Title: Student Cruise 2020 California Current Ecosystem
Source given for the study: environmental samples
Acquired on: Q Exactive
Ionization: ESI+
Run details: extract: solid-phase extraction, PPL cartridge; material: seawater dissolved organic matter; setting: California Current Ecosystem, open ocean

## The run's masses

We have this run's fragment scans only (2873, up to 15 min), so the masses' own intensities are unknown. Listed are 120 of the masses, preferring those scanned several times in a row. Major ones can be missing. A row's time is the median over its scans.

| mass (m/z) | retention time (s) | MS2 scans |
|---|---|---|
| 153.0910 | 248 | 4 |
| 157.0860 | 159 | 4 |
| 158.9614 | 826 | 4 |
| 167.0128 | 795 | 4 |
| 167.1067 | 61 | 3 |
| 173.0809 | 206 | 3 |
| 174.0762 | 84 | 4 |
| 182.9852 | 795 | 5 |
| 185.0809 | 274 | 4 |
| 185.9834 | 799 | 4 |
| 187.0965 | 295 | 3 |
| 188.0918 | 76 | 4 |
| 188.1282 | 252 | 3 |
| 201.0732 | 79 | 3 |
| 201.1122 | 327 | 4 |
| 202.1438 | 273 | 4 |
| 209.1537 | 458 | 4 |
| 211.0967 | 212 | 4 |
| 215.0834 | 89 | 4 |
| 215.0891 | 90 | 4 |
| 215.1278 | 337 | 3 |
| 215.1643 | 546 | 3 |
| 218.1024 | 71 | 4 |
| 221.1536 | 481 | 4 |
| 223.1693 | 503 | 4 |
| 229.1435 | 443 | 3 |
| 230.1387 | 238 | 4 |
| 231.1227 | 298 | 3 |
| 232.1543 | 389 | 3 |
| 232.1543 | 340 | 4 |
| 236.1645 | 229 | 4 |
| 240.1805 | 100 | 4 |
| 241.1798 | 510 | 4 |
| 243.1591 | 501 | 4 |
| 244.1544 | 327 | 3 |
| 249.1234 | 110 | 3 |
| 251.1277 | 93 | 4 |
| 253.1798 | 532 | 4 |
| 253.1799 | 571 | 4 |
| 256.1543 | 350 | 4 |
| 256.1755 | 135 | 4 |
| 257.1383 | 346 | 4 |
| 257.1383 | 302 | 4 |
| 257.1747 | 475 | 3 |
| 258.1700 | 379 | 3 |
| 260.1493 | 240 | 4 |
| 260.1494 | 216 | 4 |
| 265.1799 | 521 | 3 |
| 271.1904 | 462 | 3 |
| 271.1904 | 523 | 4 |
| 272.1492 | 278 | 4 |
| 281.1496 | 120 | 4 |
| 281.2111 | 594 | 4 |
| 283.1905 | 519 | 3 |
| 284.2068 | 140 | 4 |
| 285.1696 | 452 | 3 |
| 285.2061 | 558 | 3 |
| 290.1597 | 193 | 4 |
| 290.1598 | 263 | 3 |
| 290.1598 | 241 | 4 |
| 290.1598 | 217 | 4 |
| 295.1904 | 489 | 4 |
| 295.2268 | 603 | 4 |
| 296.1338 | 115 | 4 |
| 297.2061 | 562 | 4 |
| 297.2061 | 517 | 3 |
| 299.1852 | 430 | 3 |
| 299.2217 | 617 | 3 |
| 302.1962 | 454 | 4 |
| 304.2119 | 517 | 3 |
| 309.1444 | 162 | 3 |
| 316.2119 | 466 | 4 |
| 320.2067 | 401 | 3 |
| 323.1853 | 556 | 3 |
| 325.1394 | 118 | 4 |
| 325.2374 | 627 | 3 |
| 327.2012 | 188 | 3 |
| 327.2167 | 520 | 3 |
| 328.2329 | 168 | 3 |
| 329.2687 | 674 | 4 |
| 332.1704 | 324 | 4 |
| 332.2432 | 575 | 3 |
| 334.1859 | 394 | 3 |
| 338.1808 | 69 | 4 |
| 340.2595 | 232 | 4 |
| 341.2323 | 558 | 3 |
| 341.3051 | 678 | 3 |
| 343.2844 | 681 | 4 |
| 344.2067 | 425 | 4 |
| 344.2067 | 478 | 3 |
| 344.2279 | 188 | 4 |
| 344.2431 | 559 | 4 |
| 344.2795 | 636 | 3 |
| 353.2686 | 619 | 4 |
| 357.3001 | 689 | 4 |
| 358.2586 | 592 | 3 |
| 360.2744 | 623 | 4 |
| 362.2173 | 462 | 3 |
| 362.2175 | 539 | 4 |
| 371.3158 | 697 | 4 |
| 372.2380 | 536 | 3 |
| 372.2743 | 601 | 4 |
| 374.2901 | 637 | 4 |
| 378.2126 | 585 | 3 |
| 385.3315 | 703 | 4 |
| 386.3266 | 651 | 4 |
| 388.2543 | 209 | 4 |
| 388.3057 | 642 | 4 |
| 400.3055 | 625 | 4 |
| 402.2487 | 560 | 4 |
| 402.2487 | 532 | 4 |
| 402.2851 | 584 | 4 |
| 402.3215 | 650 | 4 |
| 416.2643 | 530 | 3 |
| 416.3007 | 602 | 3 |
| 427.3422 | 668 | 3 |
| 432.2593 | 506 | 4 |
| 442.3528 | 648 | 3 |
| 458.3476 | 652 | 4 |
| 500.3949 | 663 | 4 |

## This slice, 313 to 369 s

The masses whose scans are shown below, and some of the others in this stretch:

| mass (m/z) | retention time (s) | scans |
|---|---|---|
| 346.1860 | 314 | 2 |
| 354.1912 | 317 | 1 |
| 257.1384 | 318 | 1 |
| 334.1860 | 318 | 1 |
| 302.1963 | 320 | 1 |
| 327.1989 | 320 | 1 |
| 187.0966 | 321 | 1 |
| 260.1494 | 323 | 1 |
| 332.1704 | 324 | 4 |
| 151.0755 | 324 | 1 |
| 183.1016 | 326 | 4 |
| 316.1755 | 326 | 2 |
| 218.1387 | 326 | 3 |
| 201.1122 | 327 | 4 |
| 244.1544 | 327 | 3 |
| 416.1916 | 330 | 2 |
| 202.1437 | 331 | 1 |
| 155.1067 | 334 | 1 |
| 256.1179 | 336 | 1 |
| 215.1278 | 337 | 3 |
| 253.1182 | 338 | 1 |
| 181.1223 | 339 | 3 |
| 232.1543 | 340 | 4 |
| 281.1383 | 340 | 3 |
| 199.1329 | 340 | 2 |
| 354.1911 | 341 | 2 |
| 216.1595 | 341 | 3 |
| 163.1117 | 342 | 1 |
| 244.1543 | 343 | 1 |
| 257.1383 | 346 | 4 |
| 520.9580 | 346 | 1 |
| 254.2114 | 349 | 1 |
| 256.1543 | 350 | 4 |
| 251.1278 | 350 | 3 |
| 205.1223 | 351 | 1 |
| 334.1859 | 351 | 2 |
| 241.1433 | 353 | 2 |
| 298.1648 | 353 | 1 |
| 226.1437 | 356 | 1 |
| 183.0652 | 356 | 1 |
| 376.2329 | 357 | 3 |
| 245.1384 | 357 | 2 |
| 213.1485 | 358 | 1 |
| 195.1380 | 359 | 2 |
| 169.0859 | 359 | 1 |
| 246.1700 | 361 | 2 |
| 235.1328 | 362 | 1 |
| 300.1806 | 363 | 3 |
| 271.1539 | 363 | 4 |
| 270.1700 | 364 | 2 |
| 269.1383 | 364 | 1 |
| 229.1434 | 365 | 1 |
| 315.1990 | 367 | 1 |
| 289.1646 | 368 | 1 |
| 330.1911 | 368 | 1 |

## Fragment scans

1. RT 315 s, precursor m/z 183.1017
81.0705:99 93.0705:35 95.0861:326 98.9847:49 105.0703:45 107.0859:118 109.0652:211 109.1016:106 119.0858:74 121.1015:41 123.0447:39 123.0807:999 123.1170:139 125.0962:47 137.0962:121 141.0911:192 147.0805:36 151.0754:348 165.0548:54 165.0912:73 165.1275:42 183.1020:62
The ion is C10H15O3+.
Peaks:
  81.0705 C6H9+
  95.0861 C7H11+ (loss of C3H4O3)
  105.0703 C8H9+ (loss of C2H6O3)
  107.0859 C8H11+ (loss of C2H4O3)
  109.0652 C7H9O+ (loss of C3H6O2)
  109.1016 C8H13+ (loss of C2H2O3)
  119.0858 C9H11+ (loss of CH2O2 + H2O)
  141.0911 C8H13O2+ (loss of C2H2O)
  151.0754 C9H11O2+ (loss of CH4O)
  165.0912 C10H13O2+ (loss of H2O)
  183.1020 precursor

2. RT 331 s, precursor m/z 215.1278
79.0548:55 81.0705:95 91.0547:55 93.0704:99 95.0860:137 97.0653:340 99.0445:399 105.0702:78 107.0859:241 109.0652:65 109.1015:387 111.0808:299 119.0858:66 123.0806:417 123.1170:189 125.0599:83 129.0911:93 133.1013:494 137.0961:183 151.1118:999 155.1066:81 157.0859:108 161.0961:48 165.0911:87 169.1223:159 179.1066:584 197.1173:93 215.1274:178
The ion is C11H19O4+.
Peaks:
  79.0548 C6H7+
  81.0705 C6H9+
  91.0547 C7H7+
  93.0704 C7H9+
  95.0860 C7H11+
  97.0653 C6H9O+
  99.0445 C5H7O2+
  105.0702 C8H9+
  107.0859 C8H11+
  109.0652 C7H9O+
  109.1015 C8H13+
  111.0808 C7H11O+
  119.0858 C9H11+
  125.0599 C7H9O2+ (loss of C4H10O2)
  129.0911 C7H13O2+ (loss of C4H6O2)
  151.1118 C10H15O+ (loss of CH2O2 + H2O)
  155.1066 C9H15O2+ (loss of C2H4O2)
  157.0859 C8H13O3+ (loss of C3H6O)
  161.0961 C11H13O+ (loss of 3 H2O)
  165.0911 C10H13O2+
  169.1223 C10H17O2+ (loss of CH2O2)
  179.1066 C11H15O2+ (loss of 2 H2O)
  197.1173 C11H17O3+ (loss of H2O)
  215.1274 precursor

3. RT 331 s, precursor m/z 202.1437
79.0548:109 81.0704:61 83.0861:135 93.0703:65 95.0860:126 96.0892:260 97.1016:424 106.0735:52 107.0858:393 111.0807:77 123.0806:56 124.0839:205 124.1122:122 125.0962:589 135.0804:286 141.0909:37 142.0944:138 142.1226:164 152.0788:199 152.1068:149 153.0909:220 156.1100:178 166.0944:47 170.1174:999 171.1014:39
Likely formula C10H19NO3 ([M+H]+, ion C10H20NO3+). Class: Fatty Acyls.
Peaks:
  79.0548 C6H7+
  81.0704 C6H9+
  83.0861 C6H11+
  93.0703 C7H9+
  95.0860 C7H11+
  97.1016 C7H13+
  107.0858 C8H11+
  111.0807 C7H11O+ (loss of C3H9NO2)
  124.1122 C8H14N+ (loss of C2H6O3)
  142.1226 C8H16NO+ (loss of C2H4O2)
  152.1068 C9H14NO+
  153.0909 C9H13O2+
  170.1174 C9H16NO2+ (loss of CH4O)
Possible structures for C10H19NO3 [M+H]+ (probability):
  methyl 9-amino-9-oxononanoate, COC(=O)CCCCCCCC(N)=O (42%)
  10-amino-10-oxodecanoic acid, NC(=O)CCCCCCCCC(=O)O (3%)
  8-amino-3,6-dimethyl-8-oxooctanoic acid, CC(CCC(C)CC(=O)O)CC(N)=O (3%)
  other (52%)

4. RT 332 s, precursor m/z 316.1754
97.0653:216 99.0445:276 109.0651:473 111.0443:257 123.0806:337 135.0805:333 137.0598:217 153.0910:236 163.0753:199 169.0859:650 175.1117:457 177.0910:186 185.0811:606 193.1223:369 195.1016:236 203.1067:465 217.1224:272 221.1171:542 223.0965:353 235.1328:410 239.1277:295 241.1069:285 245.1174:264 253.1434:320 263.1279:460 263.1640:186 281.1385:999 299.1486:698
Likely formula C15H22O6 ([M+NH4]+, ion C15H26NO6+).
Peaks:
  97.0653 C6H9O+
  99.0445 C5H7O2+
  109.0651 C7H9O+
  111.0443 C6H7O2+
  137.0598 C8H9O2+
  153.0910 C9H13O2+
  163.0753 C10H11O2+
  169.0859 C9H13O3+
  175.1117 C12H15O+
  185.0811 C9H13O4+
  193.1223 C12H17O2+
  195.1016 C11H15O3+
  203.1067 C13H15O2+
  217.1224 C14H17O2+
  221.1171 C13H17O3+
  223.0965 C12H15O4+
  235.1328 C14H19O3+
  239.1277 C13H19O4+ (loss of C2H7NO2)
  241.1069 C12H17O5+ (loss of C3H9NO)
  245.1174 C15H17O3+
  253.1434 C14H21O4+ (loss of CH5NO2)
  263.1279 C15H19O4+ (loss of 2 H2O + NH3)
  281.1385 C15H21O5+ (loss of H2O + NH3)

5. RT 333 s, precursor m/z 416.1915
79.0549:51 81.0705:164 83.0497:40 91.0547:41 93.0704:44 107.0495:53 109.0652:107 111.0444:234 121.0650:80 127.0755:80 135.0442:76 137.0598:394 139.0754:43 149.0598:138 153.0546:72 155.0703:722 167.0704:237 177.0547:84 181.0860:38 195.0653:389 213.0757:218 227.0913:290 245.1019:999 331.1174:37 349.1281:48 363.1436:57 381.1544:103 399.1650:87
Likely formula C19H26O9 ([M+NH4]+, ion C19H30NO9+).
Peaks:
  79.0549 C6H7+
  81.0705 C6H9+
  83.0497 C5H7O+
  91.0547 C7H7+
  93.0704 C7H9+
  107.0495 C7H7O+
  109.0652 C7H9O+
  111.0444 C6H7O2+
  121.0650 C8H9O+
  127.0755 C7H11O2+
  135.0442 C8H7O2+
  137.0598 C8H9O2+
  139.0754 C8H11O2+
  149.0598 C9H9O2+
  153.0546 C8H9O3+
  155.0703 C8H11O3+
  167.0704 C9H11O3+
  177.0547 C10H9O3+
  195.0653 C10H11O4+
  213.0757 C10H13O5+
  227.0913 C11H15O5+
  245.1019 C11H17O6+
  381.1544 C19H25O8+ (loss of H2O + NH3)

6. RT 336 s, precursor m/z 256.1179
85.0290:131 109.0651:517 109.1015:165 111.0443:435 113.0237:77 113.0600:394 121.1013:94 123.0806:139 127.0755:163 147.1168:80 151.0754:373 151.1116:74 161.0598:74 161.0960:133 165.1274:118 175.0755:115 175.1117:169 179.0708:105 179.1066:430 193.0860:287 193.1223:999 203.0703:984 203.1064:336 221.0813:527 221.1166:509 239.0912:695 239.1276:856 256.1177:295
Likely formula C12H14O5 ([M+NH4]+, ion C12H18NO5+).
Peaks:
  85.0290 C4H5O2+
  109.0651 C7H9O+
  109.1015 C8H13+
  111.0443 C6H7O2+
  113.0237 C5H5O3+
  113.0600 C6H9O2+
  127.0755 C7H11O2+
  147.1168 C11H15+
  151.0754 C9H11O2+
  151.1116 C10H15O+
  161.0598 C10H9O2+
  161.0960 C11H13O+ (loss of CH5NO4)
  165.1274 C11H17O+ (loss of CHNO4)
  175.0755 C11H11O2+
  179.0708 C10H11O3+ (loss of C2H7NO2)
  179.1066 C11H15O2+ (loss of CH3NO3)
  193.0860 C11H13O3+ (loss of CH5NO2)
  203.0703 C12H11O3+ (loss of 2 H2O + NH3)
  221.0813 C12H13O4+ (loss of H2O + NH3)
  239.0912 C12H15O5+ (loss of NH3)
  256.1177 precursor

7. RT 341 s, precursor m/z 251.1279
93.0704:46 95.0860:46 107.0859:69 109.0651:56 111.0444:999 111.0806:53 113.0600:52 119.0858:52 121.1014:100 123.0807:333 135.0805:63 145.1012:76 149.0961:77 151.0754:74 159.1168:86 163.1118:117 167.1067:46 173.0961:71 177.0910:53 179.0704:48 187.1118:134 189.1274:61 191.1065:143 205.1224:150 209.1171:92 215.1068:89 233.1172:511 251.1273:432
Likely formula C14H18O4 ([M+H]+, ion C14H19O4+).
Peaks:
  93.0704 C7H9+
  95.0860 C7H11+
  107.0859 C8H11+
  109.0651 C7H9O+
  111.0444 C6H7O2+
  111.0806 C7H11O+
  113.0600 C6H9O2+
  119.0858 C9H11+
  145.1012 C11H13+
  149.0961 C10H13O+
  151.0754 C9H11O2+
  159.1168 C12H15+ (loss of C2H4O4)
  163.1118 C11H15O+ (loss of C3H4O3)
  167.1067 C10H15O2+ (loss of C4H4O2)
  173.0961 C12H13O+ (loss of C2H6O3)
  177.0910 C11H13O2+ (loss of C3H6O2)
  179.0704 C10H11O3+ (loss of C4H8O)
  187.1118 C13H15O+ (loss of CH2O2 + H2O)
  189.1274 C13H17O+ (loss of CH2O3)
  191.1065 C12H15O2+ (loss of C2H4O2)
  205.1224 C13H17O2+ (loss of CH2O2)
  209.1171 C12H17O3+ (loss of C2H2O)
  215.1068 C14H15O2+ (loss of 2 H2O)
  233.1172 C14H17O3+ (loss of H2O)
  251.1273 precursor

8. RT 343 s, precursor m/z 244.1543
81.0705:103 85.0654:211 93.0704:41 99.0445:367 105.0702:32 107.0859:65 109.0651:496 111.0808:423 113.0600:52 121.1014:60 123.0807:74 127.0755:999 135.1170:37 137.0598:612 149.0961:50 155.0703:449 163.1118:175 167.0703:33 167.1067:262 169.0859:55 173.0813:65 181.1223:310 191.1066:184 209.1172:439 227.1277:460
Likely formula C12H18O4 ([M+NH4]+, ion C12H22NO4+).
Peaks:
  81.0705 C6H9+
  85.0654 C5H9O+
  93.0704 C7H9+
  99.0445 C5H7O2+
  107.0859 C8H11+
  109.0651 C7H9O+
  111.0808 C7H11O+
  113.0600 C6H9O2+
  127.0755 C7H11O2+
  149.0961 C10H13O+
  155.0703 C8H11O3+ (loss of C4H11NO)
  163.1118 C11H15O+
  167.1067 C10H15O2+ (loss of C2H7NO2)
  169.0859 C9H13O3+ (loss of C3H9NO)
  173.0813 C8H13O4+ (loss of C4H9N)
  181.1223 C11H17O2+ (loss of CH5NO2)
  191.1066 C12H15O2+ (loss of 2 H2O + NH3)
  209.1172 C12H17O3+ (loss of H2O + NH3)
  227.1277 C12H19O4+ (loss of NH3)

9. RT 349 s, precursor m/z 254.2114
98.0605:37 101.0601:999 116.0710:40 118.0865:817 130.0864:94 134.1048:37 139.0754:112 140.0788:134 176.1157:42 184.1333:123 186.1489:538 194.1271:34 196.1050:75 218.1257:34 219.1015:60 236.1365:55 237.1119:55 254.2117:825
The ion is C15H28NO2+.
Peaks:
  101.0601 C5H9O2+
  116.0710 C5H10NO2+
  118.0865 C5H12NO2+
  130.0864 C6H12NO2+
  139.0754 C8H11O2+
  184.1333 C10H18NO2+ (loss of C5H10)
  186.1489 C10H20NO2+ (loss of C5H8)
  254.2117 precursor

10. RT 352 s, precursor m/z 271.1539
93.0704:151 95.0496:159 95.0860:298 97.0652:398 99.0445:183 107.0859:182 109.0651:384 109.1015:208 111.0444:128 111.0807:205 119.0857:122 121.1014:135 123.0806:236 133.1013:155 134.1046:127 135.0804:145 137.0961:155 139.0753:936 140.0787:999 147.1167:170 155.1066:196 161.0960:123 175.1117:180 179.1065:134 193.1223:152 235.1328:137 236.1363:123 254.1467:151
Likely formula C14H22O5 ([M+H]+, ion C14H23O5+).
Peaks:
  93.0704 C7H9+
  95.0496 C6H7O+
  95.0860 C7H11+
  97.0652 C6H9O+
  99.0445 C5H7O2+
  107.0859 C8H11+
  109.0651 C7H9O+
  109.1015 C8H13+
  111.0444 C6H7O2+
  111.0807 C7H11O+
  119.0857 C9H11+
  139.0753 C8H11O2+
  147.1167 C11H15+
  155.1066 C9H15O2+
  161.0960 C11H13O+
  175.1117 C12H15O+
  179.1065 C11H15O2+ (loss of C3H8O3)
  193.1223 C12H17O2+ (loss of C2H6O3)
  235.1328 C14H19O3+ (loss of 2 H2O)

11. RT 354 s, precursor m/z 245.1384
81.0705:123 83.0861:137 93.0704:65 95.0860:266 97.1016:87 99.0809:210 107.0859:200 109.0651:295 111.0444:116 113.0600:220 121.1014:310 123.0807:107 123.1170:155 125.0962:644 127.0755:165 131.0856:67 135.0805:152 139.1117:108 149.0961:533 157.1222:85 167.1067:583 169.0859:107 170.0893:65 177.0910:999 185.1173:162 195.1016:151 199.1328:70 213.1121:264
Likely formula C12H20O5 ([M+H]+, ion C12H21O5+).
Peaks:
  81.0705 C6H9+
  83.0861 C6H11+
  93.0704 C7H9+
  95.0860 C7H11+
  97.1016 C7H13+
  99.0809 C6H11O+
  107.0859 C8H11+
  109.0651 C7H9O+
  111.0444 C6H7O2+
  113.0600 C6H9O2+
  127.0755 C7H11O2+
  131.0856 C10H11+
  139.1117 C9H15O+
  149.0961 C10H13O+
  157.1222 C9H17O2+ (loss of C3H4O3)
  167.1067 C10H15O2+ (loss of C2H6O3)
  169.0859 C9H13O3+ (loss of C3H8O2)
  177.0910 C11H13O2+
  185.1173 C10H17O3+ (loss of C2H4O2)
  195.1016 C11H15O3+
  199.1328 C11H19O3+ (loss of CH2O2)
  213.1121 C11H17O4+ (loss of CH4O)

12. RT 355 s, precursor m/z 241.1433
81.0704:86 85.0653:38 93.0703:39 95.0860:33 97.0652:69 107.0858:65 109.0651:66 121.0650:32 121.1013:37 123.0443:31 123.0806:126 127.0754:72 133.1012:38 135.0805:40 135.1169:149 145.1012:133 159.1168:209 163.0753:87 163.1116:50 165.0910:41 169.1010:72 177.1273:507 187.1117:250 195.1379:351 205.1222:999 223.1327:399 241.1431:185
The ion is C13H21O4+.
Peaks:
  81.0704 C6H9+
  97.0652 C6H9O+
  107.0858 C8H11+
  109.0651 C7H9O+
  127.0754 C7H11O2+
  145.1012 C11H13+
  159.1168 C12H15+
  163.0753 C10H11O2+
  163.1116 C11H15O+ (loss of C2H6O3)
  165.0910 C10H13O2+ (loss of C3H8O2)
  169.1010 C13H13+
  177.1273 C12H17O+ (loss of CH2O2 + H2O)
  187.1117 C13H15O+ (loss of 3 H2O)
  195.1379 C12H19O2+ (loss of CH2O2)
  205.1222 C13H17O2+ (loss of 2 H2O)
  223.1327 C13H19O3+ (loss of H2O)
  241.1431 precursor

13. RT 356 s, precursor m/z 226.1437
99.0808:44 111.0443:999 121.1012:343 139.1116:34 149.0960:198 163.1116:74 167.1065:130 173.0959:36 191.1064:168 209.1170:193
The ion is C12H20NO3+.
Peaks:
  99.0808 C6H11O+
  111.0443 C6H7O2+
  149.0960 C10H13O+ (loss of C2H7NO2)
  163.1116 C11H15O+ (loss of CH5NO2)
  167.1065 C10H15O2+ (loss of C2H5NO)
  191.1064 C12H15O2+ (loss of H2O + NH3)
  209.1170 C12H17O3+ (loss of NH3)

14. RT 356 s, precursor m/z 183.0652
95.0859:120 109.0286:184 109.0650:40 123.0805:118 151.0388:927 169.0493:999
Likely formula C9H10O4 ([M+H]+, ion C9H11O4+).
Peaks:
  95.0859 C7H11+ (loss of C2O4)
  109.0286 C6H5O2+ (loss of C3H6O2)
  109.0650 C7H9O+ (loss of C2H2O3)
  151.0388 C8H7O3+ (loss of CH4O)
  169.0493 C8H9O4+ (loss of CH2)
Possible structures for C9H10O4 [M+H]+ (probability):
  COC(=O)c1c(C)cc(C)oc1=O (in silico) (13%)
  Methyl Orsellinate, COC(=O)c1c(C)cc(O)cc1O (5%)
  other (82%)

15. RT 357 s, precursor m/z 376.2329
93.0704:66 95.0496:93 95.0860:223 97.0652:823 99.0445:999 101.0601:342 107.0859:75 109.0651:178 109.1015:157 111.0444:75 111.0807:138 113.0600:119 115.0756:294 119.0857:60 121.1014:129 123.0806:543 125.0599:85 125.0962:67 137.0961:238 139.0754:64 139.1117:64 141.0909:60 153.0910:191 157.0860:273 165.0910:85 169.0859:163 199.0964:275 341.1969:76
Likely formula C18H30O7 ([M+NH4]+, ion C18H34NO7+).
Peaks:
  93.0704 C7H9+
  95.0496 C6H7O+
  95.0860 C7H11+
  97.0652 C6H9O+
  99.0445 C5H7O2+
  101.0601 C5H9O2+
  107.0859 C8H11+
  109.0651 C7H9O+
  109.1015 C8H13+
  111.0444 C6H7O2+
  111.0807 C7H11O+
  113.0600 C6H9O2+
  115.0756 C6H11O2+
  119.0857 C9H11+
  125.0599 C7H9O2+
  139.0754 C8H11O2+
  139.1117 C9H15O+
  141.0909 C8H13O2+
  153.0910 C9H13O2+
  157.0860 C8H13O3+
  165.0910 C10H13O2+
  169.0859 C9H13O3+
  199.0964 C10H15O4+
  341.1969 C18H29O6+ (loss of H2O + NH3)

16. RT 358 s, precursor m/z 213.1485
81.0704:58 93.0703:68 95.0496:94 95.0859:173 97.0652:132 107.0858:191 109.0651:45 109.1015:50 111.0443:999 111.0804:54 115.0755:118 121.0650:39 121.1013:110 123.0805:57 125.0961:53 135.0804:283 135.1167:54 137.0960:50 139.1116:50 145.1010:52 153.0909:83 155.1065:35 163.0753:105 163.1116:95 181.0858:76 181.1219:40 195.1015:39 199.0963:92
The ion is C12H21O3+.
Peaks:
  81.0704 C6H9+
  93.0703 C7H9+
  95.0496 C6H7O+
  95.0859 C7H11+
  97.0652 C6H9O+
  107.0858 C8H11+
  109.0651 C7H9O+
  109.1015 C8H13+
  111.0443 C6H7O2+
  111.0804 C7H11O+
  115.0755 C6H11O2+ (loss of C6H10O)
  139.1116 C9H15O+ (loss of C3H6O2)
  145.1010 C11H13+
  153.0909 C9H13O2+ (loss of C3H8O)
  163.1116 C11H15O+

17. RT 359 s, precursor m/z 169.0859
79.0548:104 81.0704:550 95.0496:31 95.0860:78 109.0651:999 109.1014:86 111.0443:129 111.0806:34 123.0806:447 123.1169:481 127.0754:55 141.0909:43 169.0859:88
Likely formula C9H12O3 ([M+H]+, ion C9H13O3+).
Peaks:
  79.0548 C6H7+ (loss of C3H6O3)
  81.0704 C6H9+ (loss of C3H4O3)
  95.0860 C7H11+ (loss of C2H2O3)
  109.0651 C7H9O+ (loss of C2H4O2)
  111.0443 C6H7O2+ (loss of C3H6O)
  127.0754 C7H11O2+ (loss of C2H2O)
  141.0909 C8H13O2+ (loss of CO)
  169.0859 precursor

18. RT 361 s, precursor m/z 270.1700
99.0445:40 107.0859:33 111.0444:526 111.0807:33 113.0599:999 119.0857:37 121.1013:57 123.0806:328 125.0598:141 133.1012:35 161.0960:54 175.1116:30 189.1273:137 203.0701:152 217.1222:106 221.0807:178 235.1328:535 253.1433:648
Likely formula C14H20O4 ([M+NH4]+, ion C14H24NO4+).
Peaks:
  111.0444 C6H7O2+
  113.0599 C6H9O2+
  125.0598 C7H9O2+
  161.0960 C11H13O+
  189.1273 C13H17O+
  217.1222 C14H17O2+ (loss of 2 H2O + NH3)
  235.1328 C14H19O3+ (loss of H2O + NH3)
  253.1433 C14H21O4+ (loss of NH3)

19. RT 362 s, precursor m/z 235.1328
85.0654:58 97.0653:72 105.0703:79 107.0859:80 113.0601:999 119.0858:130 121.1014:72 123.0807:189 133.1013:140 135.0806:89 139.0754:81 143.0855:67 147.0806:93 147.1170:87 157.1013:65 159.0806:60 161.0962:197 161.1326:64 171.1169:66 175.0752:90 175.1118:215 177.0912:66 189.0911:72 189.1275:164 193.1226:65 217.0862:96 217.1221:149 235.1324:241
Comes out with scan 18, and together they fit one molecule, C14H20O4, as [M+NH4]+ there and [M+H-H2O]+ here. So this ion is probably C14H19O3+.
Peaks:
  85.0654 C5H9O+
  97.0653 C6H9O+
  105.0703 C8H9+
  107.0859 C8H11+
  113.0601 C6H9O2+
  119.0858 C9H11+
  139.0754 C8H11O2+ (loss of C6H8O)
  143.0855 C11H11+ (loss of C3H8O3)
  147.0806 C10H11O+ (loss of C4H8O2)
  147.1170 C11H15+ (loss of C3H4O3)
  157.1013 C12H13+ (loss of C2H6O3)
  159.0806 C11H11O+ (loss of C3H8O2)
  161.0962 C11H13O+ (loss of C3H6O2)
  161.1326 C12H17+ (loss of C2H2O3)
  171.1169 C13H15+ (loss of CH2O2 + H2O)
  175.0752 C11H11O2+ (loss of C3H8O)
  175.1118 C12H15O+ (loss of C2H4O2)
  177.0912 C11H13O2+ (loss of C3H6O)
  189.0911 C12H13O2+ (loss of C2H6O)
  189.1275 C13H17O+ (loss of CH2O2)
  193.1226 C12H17O2+ (loss of C2H2O)
  217.1221 C14H17O2+ (loss of H2O)
  235.1324 precursor

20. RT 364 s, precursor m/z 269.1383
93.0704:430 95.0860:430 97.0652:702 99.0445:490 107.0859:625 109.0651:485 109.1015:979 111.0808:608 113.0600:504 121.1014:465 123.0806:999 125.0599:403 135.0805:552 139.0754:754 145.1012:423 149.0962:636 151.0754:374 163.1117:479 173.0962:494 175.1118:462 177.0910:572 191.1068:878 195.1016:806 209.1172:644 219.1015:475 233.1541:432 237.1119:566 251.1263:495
The ion is C14H21O5+.
Peaks:
  93.0704 C7H9+
  95.0860 C7H11+
  97.0652 C6H9O+
  99.0445 C5H7O2+
  107.0859 C8H11+
  109.0651 C7H9O+
  109.1015 C8H13+
  111.0808 C7H11O+
  113.0600 C6H9O2+
  125.0599 C7H9O2+
  139.0754 C8H11O2+
  145.1012 C11H13+
  149.0962 C10H13O+
  151.0754 C9H11O2+
  163.1117 C11H15O+
  173.0962 C12H13O+
  175.1118 C12H15O+ (loss of C2H6O4)
  177.0910 C11H13O2+ (loss of C3H8O3)
  191.1068 C12H15O2+ (loss of C2H6O3)
  195.1016 C11H15O3+ (loss of C3H6O2)
  209.1172 C12H17O3+ (loss of C2H4O2)
  219.1015 C13H15O3+

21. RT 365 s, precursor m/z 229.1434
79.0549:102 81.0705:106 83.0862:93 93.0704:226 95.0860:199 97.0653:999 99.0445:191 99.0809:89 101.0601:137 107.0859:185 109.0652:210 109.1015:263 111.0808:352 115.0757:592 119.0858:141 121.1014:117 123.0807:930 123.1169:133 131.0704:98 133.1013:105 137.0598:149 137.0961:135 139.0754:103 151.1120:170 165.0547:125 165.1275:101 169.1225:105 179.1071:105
The ion is C12H21O4+.
Peaks:
  79.0549 C6H7+
  81.0705 C6H9+
  83.0862 C6H11+
  93.0704 C7H9+
  95.0860 C7H11+
  97.0653 C6H9O+
  99.0445 C5H7O2+
  99.0809 C6H11O+
  101.0601 C5H9O2+
  107.0859 C8H11+
  109.0652 C7H9O+
  109.1015 C8H13+
  111.0808 C7H11O+
  115.0757 C6H11O2+
  119.0858 C9H11+
  131.0704 C6H11O3+ (loss of C6H10O)
  139.0754 C8H11O2+ (loss of C4H10O2)
  151.1120 C10H15O+ (loss of C2H6O3)
  165.1275 C11H17O+ (loss of CH2O2 + H2O)
  169.1225 C10H17O2+ (loss of C2H4O2)
  179.1071 C11H15O2+

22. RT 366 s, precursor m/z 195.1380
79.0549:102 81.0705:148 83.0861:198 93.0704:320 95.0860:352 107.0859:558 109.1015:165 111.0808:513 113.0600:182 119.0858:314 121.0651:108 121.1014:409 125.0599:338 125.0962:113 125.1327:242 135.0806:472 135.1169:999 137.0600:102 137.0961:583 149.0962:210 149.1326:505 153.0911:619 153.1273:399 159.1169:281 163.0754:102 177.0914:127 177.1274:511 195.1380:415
The ion is C12H19O2+.
Peaks:
  79.0549 C6H7+
  81.0705 C6H9+
  83.0861 C6H11+
  93.0704 C7H9+
  95.0860 C7H11+
  107.0859 C8H11+ (loss of C4H8O2)
  109.1015 C8H13+ (loss of C4H6O2)
  111.0808 C7H11O+ (loss of C5H8O)
  113.0600 C6H9O2+ (loss of C6H10)
  119.0858 C9H11+ (loss of C3H8O2)
  121.0651 C8H9O+ (loss of C4H10O)
  125.0599 C7H9O2+ (loss of C5H10)
  125.1327 C9H17+ (loss of C3H2O2)
  137.0600 C8H9O2+ (loss of C4H10)
  149.0962 C10H13O+ (loss of C2H6O)
  149.1326 C11H17+ (loss of CH2O2)
  153.0911 C9H13O2+ (loss of C3H6)
  153.1273 C10H17O+ (loss of C2H2O)
  159.1169 C12H15+ (loss of 2 H2O)
  177.1274 C12H17O+ (loss of H2O)
  195.1380 precursor

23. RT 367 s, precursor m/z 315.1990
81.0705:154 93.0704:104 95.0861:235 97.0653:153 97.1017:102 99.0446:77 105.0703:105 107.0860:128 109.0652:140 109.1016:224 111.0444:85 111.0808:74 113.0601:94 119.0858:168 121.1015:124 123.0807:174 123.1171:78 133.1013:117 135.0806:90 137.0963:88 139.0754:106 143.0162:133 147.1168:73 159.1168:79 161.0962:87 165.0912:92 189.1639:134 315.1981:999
Level 4: C17H31O3S+.
Peaks:
  81.0705 C6H9+
  93.0704 C7H9+
  95.0861 C7H11+
  97.0653 C6H9O+
  97.1017 C7H13+
  99.0446 C5H7O2+
  105.0703 C8H9+
  107.0860 C8H11+
  109.0652 C7H9O+
  109.1016 C8H13+
  111.0444 C6H7O2+
  111.0808 C7H11O+
  113.0601 C6H9O2+
  119.0858 C9H11+
  139.0754 C8H11O2+
  143.0162 C6H7O2S+
  147.1168 C11H15+
  159.1168 C12H15+
  161.0962 C11H13O+
  165.0912 C10H13O2+
  189.1639 C14H21+
  315.1981 precursor

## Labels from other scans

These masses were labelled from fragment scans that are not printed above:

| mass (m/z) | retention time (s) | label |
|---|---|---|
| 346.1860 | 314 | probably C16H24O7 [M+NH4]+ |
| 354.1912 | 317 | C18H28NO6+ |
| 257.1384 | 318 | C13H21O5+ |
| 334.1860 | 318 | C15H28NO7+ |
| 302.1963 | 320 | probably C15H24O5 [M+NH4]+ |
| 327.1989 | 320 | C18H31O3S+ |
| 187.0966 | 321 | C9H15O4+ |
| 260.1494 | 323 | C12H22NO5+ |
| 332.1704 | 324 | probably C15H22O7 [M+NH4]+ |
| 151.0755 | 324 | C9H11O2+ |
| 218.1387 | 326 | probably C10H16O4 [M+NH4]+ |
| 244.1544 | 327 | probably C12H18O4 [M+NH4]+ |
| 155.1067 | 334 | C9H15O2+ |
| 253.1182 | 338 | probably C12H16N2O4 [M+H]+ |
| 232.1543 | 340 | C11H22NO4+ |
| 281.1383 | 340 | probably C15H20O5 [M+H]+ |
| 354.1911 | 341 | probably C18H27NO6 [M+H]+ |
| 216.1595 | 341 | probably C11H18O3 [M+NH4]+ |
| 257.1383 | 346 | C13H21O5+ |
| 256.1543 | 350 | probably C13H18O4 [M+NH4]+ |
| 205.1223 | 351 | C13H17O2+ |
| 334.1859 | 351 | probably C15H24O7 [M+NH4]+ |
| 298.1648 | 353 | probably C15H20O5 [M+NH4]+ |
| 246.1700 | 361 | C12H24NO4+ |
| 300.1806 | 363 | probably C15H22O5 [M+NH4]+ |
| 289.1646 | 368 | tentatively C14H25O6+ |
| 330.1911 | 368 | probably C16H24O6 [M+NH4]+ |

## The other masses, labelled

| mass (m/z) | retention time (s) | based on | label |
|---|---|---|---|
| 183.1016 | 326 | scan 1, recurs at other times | C10H15O3+ (perhaps background, or a peak's tail) |
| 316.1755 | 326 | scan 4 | probably C15H22O6 [M+NH4]+ |
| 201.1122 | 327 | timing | probably [M+H]+ of the molecule that gives 218.1387 (C10H16O4) |
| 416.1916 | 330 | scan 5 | probably C19H26O9 [M+NH4]+ |
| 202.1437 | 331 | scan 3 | probably C10H19NO3 [M+H]+ |
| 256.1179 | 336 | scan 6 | probably C12H14O5 [M+NH4]+ |
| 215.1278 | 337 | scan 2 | C11H19O4+ |
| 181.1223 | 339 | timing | probably [M+H-H2O]+ of the molecule that gives 216.1595 (C11H18O3) |
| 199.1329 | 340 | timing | probably [M+H]+ of the molecule that gives 216.1595 (C11H18O3) |
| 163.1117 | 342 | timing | probably [M+H-2H2O]+ of the molecule that gives 216.1595 (C11H18O3) |
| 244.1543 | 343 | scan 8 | probably C12H18O4 [M+NH4]+ |
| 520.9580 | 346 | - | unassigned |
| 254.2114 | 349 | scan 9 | C15H28NO2+ |
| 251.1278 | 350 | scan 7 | probably C14H18O4 [M+H]+ |
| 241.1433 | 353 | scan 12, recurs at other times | C13H21O4+ (perhaps background, or a peak's tail) |
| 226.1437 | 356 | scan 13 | C12H20NO3+ |
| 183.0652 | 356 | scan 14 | probably C9H10O4 [M+H]+ |
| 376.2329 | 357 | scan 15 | probably C18H30O7 [M+NH4]+ |
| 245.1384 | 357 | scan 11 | probably C12H20O5 [M+H]+ |
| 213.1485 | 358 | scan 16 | C12H21O3+ |
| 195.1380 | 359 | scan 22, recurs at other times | C12H19O2+ (perhaps background, or a peak's tail) |
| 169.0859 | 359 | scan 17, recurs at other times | probably C9H12O3 [M+H]+ (perhaps background, or a peak's tail) |
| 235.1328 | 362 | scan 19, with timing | probably [M+H-H2O]+ of the molecule that gives 270.1700 (C14H20O4) |
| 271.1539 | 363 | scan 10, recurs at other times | probably C14H22O5 [M+H]+ (perhaps background, or a peak's tail) |
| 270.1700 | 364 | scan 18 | probably C14H20O4 [M+NH4]+ |
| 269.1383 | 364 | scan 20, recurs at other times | C14H21O5+ (perhaps background, or a peak's tail) |
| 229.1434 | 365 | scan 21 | C12H21O4+ |
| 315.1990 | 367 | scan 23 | C17H31O3S+ |

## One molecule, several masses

- At 326 s, 2 masses probably come from one molecule, C10H16O4: 218.1387 [M+NH4]+ and 201.1122 [M+H]+.
- At 341 s, 4 masses probably come from one molecule, C11H18O3: 216.1595 [M+NH4]+, 199.1329 [M+H]+, 181.1223 [M+H-H2O]+ and 163.1117 [M+H-2H2O]+.
- At 364 s, 2 masses probably come from one molecule, C14H20O4: 270.1700 [M+NH4]+ and 235.1328 [M+H-H2O]+.